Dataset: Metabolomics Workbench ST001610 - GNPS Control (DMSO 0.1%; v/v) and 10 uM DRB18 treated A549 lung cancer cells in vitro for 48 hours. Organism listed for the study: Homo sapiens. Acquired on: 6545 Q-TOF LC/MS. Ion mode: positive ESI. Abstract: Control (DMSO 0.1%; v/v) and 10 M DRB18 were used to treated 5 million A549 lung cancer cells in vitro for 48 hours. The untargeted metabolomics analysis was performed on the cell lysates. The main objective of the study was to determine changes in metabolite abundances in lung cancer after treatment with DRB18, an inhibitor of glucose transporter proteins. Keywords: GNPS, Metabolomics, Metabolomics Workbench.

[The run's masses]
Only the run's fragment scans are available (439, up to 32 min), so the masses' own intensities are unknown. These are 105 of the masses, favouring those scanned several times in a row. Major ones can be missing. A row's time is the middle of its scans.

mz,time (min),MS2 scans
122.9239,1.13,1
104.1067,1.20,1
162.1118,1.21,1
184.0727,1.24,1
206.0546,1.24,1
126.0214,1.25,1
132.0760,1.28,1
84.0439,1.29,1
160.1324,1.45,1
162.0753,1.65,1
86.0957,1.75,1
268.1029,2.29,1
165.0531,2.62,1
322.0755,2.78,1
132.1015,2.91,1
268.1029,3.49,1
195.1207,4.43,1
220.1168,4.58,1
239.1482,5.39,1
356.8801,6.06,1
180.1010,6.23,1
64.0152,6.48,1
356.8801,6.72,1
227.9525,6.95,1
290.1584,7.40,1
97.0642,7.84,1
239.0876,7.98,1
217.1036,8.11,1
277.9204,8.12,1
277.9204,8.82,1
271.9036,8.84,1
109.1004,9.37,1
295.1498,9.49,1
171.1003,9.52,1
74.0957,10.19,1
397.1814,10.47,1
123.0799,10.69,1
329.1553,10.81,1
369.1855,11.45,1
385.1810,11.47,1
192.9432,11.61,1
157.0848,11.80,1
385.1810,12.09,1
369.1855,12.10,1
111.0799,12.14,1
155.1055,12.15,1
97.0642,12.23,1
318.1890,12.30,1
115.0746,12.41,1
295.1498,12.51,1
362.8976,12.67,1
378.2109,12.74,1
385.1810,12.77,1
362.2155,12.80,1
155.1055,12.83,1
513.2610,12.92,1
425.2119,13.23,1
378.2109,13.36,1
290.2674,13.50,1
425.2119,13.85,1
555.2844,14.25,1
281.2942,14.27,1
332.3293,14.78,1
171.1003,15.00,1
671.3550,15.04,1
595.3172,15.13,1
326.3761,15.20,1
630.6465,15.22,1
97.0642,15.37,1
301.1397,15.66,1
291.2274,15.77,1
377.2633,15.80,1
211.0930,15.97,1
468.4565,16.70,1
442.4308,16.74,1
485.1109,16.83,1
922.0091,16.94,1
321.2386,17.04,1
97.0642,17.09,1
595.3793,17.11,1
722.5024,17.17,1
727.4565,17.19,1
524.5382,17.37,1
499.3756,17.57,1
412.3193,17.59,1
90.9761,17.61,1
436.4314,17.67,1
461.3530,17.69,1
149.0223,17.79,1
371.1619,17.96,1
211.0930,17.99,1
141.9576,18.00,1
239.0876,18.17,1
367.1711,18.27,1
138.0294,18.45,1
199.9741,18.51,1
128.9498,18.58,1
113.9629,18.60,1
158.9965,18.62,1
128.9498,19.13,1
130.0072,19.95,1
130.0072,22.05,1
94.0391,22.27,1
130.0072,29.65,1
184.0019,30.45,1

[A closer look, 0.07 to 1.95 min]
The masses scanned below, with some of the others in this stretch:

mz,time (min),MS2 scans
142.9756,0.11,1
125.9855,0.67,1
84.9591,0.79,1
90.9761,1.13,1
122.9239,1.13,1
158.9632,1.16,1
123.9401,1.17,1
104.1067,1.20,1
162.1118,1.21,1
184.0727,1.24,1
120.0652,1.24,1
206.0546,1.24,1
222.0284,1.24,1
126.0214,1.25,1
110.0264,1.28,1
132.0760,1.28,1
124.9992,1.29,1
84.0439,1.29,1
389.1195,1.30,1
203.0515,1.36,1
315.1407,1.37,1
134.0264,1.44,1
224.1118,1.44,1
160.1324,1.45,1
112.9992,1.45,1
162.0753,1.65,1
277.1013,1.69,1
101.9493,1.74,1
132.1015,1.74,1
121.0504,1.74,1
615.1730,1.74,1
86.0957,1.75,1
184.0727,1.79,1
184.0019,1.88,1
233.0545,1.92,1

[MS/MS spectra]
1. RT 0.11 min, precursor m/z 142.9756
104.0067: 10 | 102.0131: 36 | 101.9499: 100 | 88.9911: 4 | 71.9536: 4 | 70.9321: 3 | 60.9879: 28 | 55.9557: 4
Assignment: Likely inorganic or metal-containing ion. (p = 0.80)

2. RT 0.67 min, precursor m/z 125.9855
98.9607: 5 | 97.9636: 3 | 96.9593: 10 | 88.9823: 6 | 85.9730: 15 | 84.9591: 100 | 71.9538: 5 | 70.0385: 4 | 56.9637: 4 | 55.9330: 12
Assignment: Likely inorganic or metal-containing ion. (p = 0.80)

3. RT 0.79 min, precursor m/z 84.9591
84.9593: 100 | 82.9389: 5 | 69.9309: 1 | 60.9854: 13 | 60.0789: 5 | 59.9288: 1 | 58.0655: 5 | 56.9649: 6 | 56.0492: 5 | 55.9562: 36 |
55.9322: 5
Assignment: Likely inorganic or metal-containing ion. (p = 0.80)

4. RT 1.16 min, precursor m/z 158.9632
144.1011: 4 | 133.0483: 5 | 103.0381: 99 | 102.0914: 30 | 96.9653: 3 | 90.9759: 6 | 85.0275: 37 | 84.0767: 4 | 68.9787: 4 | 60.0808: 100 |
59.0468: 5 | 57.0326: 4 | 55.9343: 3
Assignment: Formula: undetermined. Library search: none.

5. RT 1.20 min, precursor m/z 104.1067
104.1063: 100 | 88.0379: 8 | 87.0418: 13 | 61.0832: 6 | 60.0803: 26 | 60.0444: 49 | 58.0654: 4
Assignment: Likely Choline, C[N+](C)(C)CCO (C5H14NO, [M]+). (p = 0.83). Likely class: Organonitrogen compounds.
Annotated peaks: 104.1063 C5H14NO+ precursor; 60.0803 C3H10N+ protonated trimethylamine; 60.0444 C2H6NO+ loss of C3H8; 58.0654 C3H8N+ dimethyliminium
Ranked candidates for C5H14NO [M]+: Choline, C[N+](C)(C)CCO (83%); 1-hydroxyethyl(trimethyl)azanium, CC(O)[N+](C)(C)C (3%); not listed (14%)

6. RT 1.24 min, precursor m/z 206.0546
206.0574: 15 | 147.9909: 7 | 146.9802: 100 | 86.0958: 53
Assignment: Best ion formula, uncertain: C5H14NNaO4P+. This scan alone may not settle the call. Some main peaks are unassigned, so the spectrum may be mixed.

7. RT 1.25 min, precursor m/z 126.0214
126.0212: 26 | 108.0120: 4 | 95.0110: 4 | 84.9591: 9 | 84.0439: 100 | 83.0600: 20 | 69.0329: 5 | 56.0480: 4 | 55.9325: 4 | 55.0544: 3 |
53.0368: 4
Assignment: Best ion formula, uncertain: C2H8NO3S+. This spectrum alone may not be enough to confirm it. Some main peaks are unassigned, so the spectrum may be mixed.

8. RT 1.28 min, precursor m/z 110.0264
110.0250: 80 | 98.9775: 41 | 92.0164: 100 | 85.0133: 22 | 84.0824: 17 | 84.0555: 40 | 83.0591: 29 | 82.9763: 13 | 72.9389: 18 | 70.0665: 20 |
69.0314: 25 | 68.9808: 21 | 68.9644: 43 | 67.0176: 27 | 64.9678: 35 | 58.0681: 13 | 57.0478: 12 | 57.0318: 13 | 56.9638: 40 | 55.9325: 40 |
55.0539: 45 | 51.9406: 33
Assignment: Neutral losses: H2O to 92.0164, C2H7N to 64.9678. Formula: undetermined. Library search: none.

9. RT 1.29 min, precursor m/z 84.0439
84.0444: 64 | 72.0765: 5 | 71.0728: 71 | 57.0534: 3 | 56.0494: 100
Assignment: C4H6NO+; most likely C4H5NO as [M+H]+. No structure assigned. (p = 0.87).
Annotated peaks: 84.0444 C4H6NO+ precursor; 56.0494 C3H6N+ loss of CO

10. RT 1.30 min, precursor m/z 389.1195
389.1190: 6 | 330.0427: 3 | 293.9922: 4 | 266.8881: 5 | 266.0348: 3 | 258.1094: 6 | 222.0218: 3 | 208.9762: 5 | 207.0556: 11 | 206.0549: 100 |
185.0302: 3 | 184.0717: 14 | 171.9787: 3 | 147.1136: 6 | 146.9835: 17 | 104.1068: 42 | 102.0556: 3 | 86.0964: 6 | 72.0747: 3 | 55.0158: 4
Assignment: Low-mass fragments fit 104.1068 C5H14NO+, 86.0964 C5H12N+. Formula: undetermined. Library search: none.

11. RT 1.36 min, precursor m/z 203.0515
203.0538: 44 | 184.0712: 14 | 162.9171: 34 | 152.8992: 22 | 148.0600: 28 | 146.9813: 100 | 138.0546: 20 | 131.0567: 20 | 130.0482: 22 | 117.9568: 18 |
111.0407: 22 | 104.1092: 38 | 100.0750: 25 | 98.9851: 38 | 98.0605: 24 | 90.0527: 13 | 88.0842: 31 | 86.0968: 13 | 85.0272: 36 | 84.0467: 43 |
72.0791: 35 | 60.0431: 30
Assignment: Formula: undetermined. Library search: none.

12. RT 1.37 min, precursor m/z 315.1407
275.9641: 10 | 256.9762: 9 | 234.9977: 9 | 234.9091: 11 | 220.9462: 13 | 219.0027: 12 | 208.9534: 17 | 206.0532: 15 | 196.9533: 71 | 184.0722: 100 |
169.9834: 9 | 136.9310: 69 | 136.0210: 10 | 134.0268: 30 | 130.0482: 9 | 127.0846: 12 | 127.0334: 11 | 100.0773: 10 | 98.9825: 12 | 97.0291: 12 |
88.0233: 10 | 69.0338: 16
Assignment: Low-mass fragments fit 97.0291 C5H5O2+, 69.0338 C4H5O+. Formula: undetermined. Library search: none.

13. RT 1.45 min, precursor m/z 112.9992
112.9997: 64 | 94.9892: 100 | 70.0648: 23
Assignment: Neutral losses: H2O to 94.9892. Formula: undetermined. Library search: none.

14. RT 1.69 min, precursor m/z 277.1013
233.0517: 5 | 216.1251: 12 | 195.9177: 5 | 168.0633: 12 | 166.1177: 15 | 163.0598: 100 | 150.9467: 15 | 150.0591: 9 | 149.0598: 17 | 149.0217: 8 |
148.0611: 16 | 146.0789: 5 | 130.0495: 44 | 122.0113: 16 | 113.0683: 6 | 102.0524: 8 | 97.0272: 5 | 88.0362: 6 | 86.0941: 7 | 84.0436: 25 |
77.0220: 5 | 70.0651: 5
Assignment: Low-mass fragments fit 130.0495 C5H8NO3+, 84.0436 C4H6NO+, 70.0651 C4H8N+. Formula: undetermined. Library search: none.

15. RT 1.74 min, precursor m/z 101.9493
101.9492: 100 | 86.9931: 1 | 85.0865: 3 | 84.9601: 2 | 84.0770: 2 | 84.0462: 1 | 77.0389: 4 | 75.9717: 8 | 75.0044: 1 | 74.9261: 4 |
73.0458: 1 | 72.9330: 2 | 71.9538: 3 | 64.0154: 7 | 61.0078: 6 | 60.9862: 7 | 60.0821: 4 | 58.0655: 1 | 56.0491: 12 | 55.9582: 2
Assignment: Formula: undetermined. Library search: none.

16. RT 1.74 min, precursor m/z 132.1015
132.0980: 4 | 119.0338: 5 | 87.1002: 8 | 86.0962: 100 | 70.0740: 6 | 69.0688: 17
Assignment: C6H14NO2+; most likely C6H13NO2 as [M+H]+. No structure assigned. (p = 0.74). Likely class: Carboxylic acids and derivatives.
Annotated peaks: 86.0962 C5H12N+ loss of CH2O2; 69.0688 C5H9+ loss of CH5NO2
Ranked candidates for C6H13NO2 [M+H]+: Isoleucine, CCC(C)C(N)C(=O)O (18%); Leucine, CC(C)CC(N)C(=O)O (8%); Norleucine, CCCCC(N)C(=O)O (5%); not listed (69%)

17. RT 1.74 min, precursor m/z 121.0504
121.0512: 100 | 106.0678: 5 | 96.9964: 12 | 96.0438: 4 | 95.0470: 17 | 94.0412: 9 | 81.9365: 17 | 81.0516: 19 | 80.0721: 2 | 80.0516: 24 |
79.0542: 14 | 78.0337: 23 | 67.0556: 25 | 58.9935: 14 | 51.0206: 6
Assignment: Ion formula C5H5N4+; adduct and structure open. This scan alone may not settle the call.

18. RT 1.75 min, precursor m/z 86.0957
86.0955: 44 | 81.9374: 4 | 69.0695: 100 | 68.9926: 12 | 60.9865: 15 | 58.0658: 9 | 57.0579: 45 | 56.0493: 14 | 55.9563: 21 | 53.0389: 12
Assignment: Neutral losses: NH3 to 69.0695. Low-mass fragments fit 69.0695 C5H9+, 58.0658 C3H8N+, 56.0493 C3H6N+. Formula: undetermined. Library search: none.

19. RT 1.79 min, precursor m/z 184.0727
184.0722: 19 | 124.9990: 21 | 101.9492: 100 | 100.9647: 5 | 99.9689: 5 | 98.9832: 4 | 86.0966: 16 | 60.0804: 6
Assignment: Ion formula C5H15NO4P+; adduct and structure open. This scan alone may not settle the call. Some main peaks are unassigned, so the spectrum may be mixed.

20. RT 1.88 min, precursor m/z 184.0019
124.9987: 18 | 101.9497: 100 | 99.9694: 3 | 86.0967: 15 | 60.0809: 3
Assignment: Likely inorganic or metal-containing ion. (p = 0.80)

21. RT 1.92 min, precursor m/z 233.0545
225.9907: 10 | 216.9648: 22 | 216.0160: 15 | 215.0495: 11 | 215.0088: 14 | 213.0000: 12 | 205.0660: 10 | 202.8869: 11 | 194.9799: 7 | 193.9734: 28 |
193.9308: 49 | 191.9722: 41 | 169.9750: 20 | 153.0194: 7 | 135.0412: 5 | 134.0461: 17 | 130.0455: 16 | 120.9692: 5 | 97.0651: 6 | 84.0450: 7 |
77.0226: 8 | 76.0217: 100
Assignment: Low-mass fragments fit 97.0651 C6H9O+, 84.0450 C4H6NO+. Formula: undetermined. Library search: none.

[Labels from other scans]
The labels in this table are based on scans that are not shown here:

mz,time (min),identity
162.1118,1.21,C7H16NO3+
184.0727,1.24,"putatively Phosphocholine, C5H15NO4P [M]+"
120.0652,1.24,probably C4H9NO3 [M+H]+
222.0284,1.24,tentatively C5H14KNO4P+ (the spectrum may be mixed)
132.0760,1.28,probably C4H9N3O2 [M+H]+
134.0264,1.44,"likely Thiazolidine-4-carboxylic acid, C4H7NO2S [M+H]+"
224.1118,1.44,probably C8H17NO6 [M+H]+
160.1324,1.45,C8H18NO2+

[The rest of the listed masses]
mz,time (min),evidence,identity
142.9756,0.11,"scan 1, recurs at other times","probably an inorganic or metal-containing ion (perhaps background, or a peak's tail)"
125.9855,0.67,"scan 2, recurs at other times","probably an inorganic or metal-containing ion (perhaps background, or a peak's tail)"
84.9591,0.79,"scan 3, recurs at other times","probably an inorganic or metal-containing ion (perhaps background, or a peak's tail)"
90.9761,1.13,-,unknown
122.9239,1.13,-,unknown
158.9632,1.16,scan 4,unknown
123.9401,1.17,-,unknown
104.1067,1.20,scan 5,"likely Choline, C5H14NO [M]+"
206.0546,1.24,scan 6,tentatively C5H14NNaO4P+ (the spectrum may be mixed)
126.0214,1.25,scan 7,tentatively C2H8NO3S+ (the spectrum may be mixed)
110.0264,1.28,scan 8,unknown
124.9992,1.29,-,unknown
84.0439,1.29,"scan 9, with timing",probably [M+H-2H2O]+ of the molecule that gives 120.0652 (C4H9NO3)
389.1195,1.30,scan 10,unknown
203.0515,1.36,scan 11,unknown
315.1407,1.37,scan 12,unknown
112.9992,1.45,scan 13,unknown
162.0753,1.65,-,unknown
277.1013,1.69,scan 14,unknown
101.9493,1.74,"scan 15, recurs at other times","unknown (perhaps background, or a peak's tail)"
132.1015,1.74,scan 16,probably C6H13NO2 [M+H]+
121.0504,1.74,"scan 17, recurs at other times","probably C5H5N4+ (perhaps background, or a peak's tail)"
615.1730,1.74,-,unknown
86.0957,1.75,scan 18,unknown
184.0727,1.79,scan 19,probably C5H15NO4P+ (the spectrum may be mixed)
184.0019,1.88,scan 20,probably an inorganic or metal-containing ion
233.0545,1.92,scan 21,unknown

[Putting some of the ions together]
- At 1.24 min, 2 masses probably come from one molecule, C4H9NO3: 120.0652 [M+H]+ and 84.0439 [M+H-2H2O]+.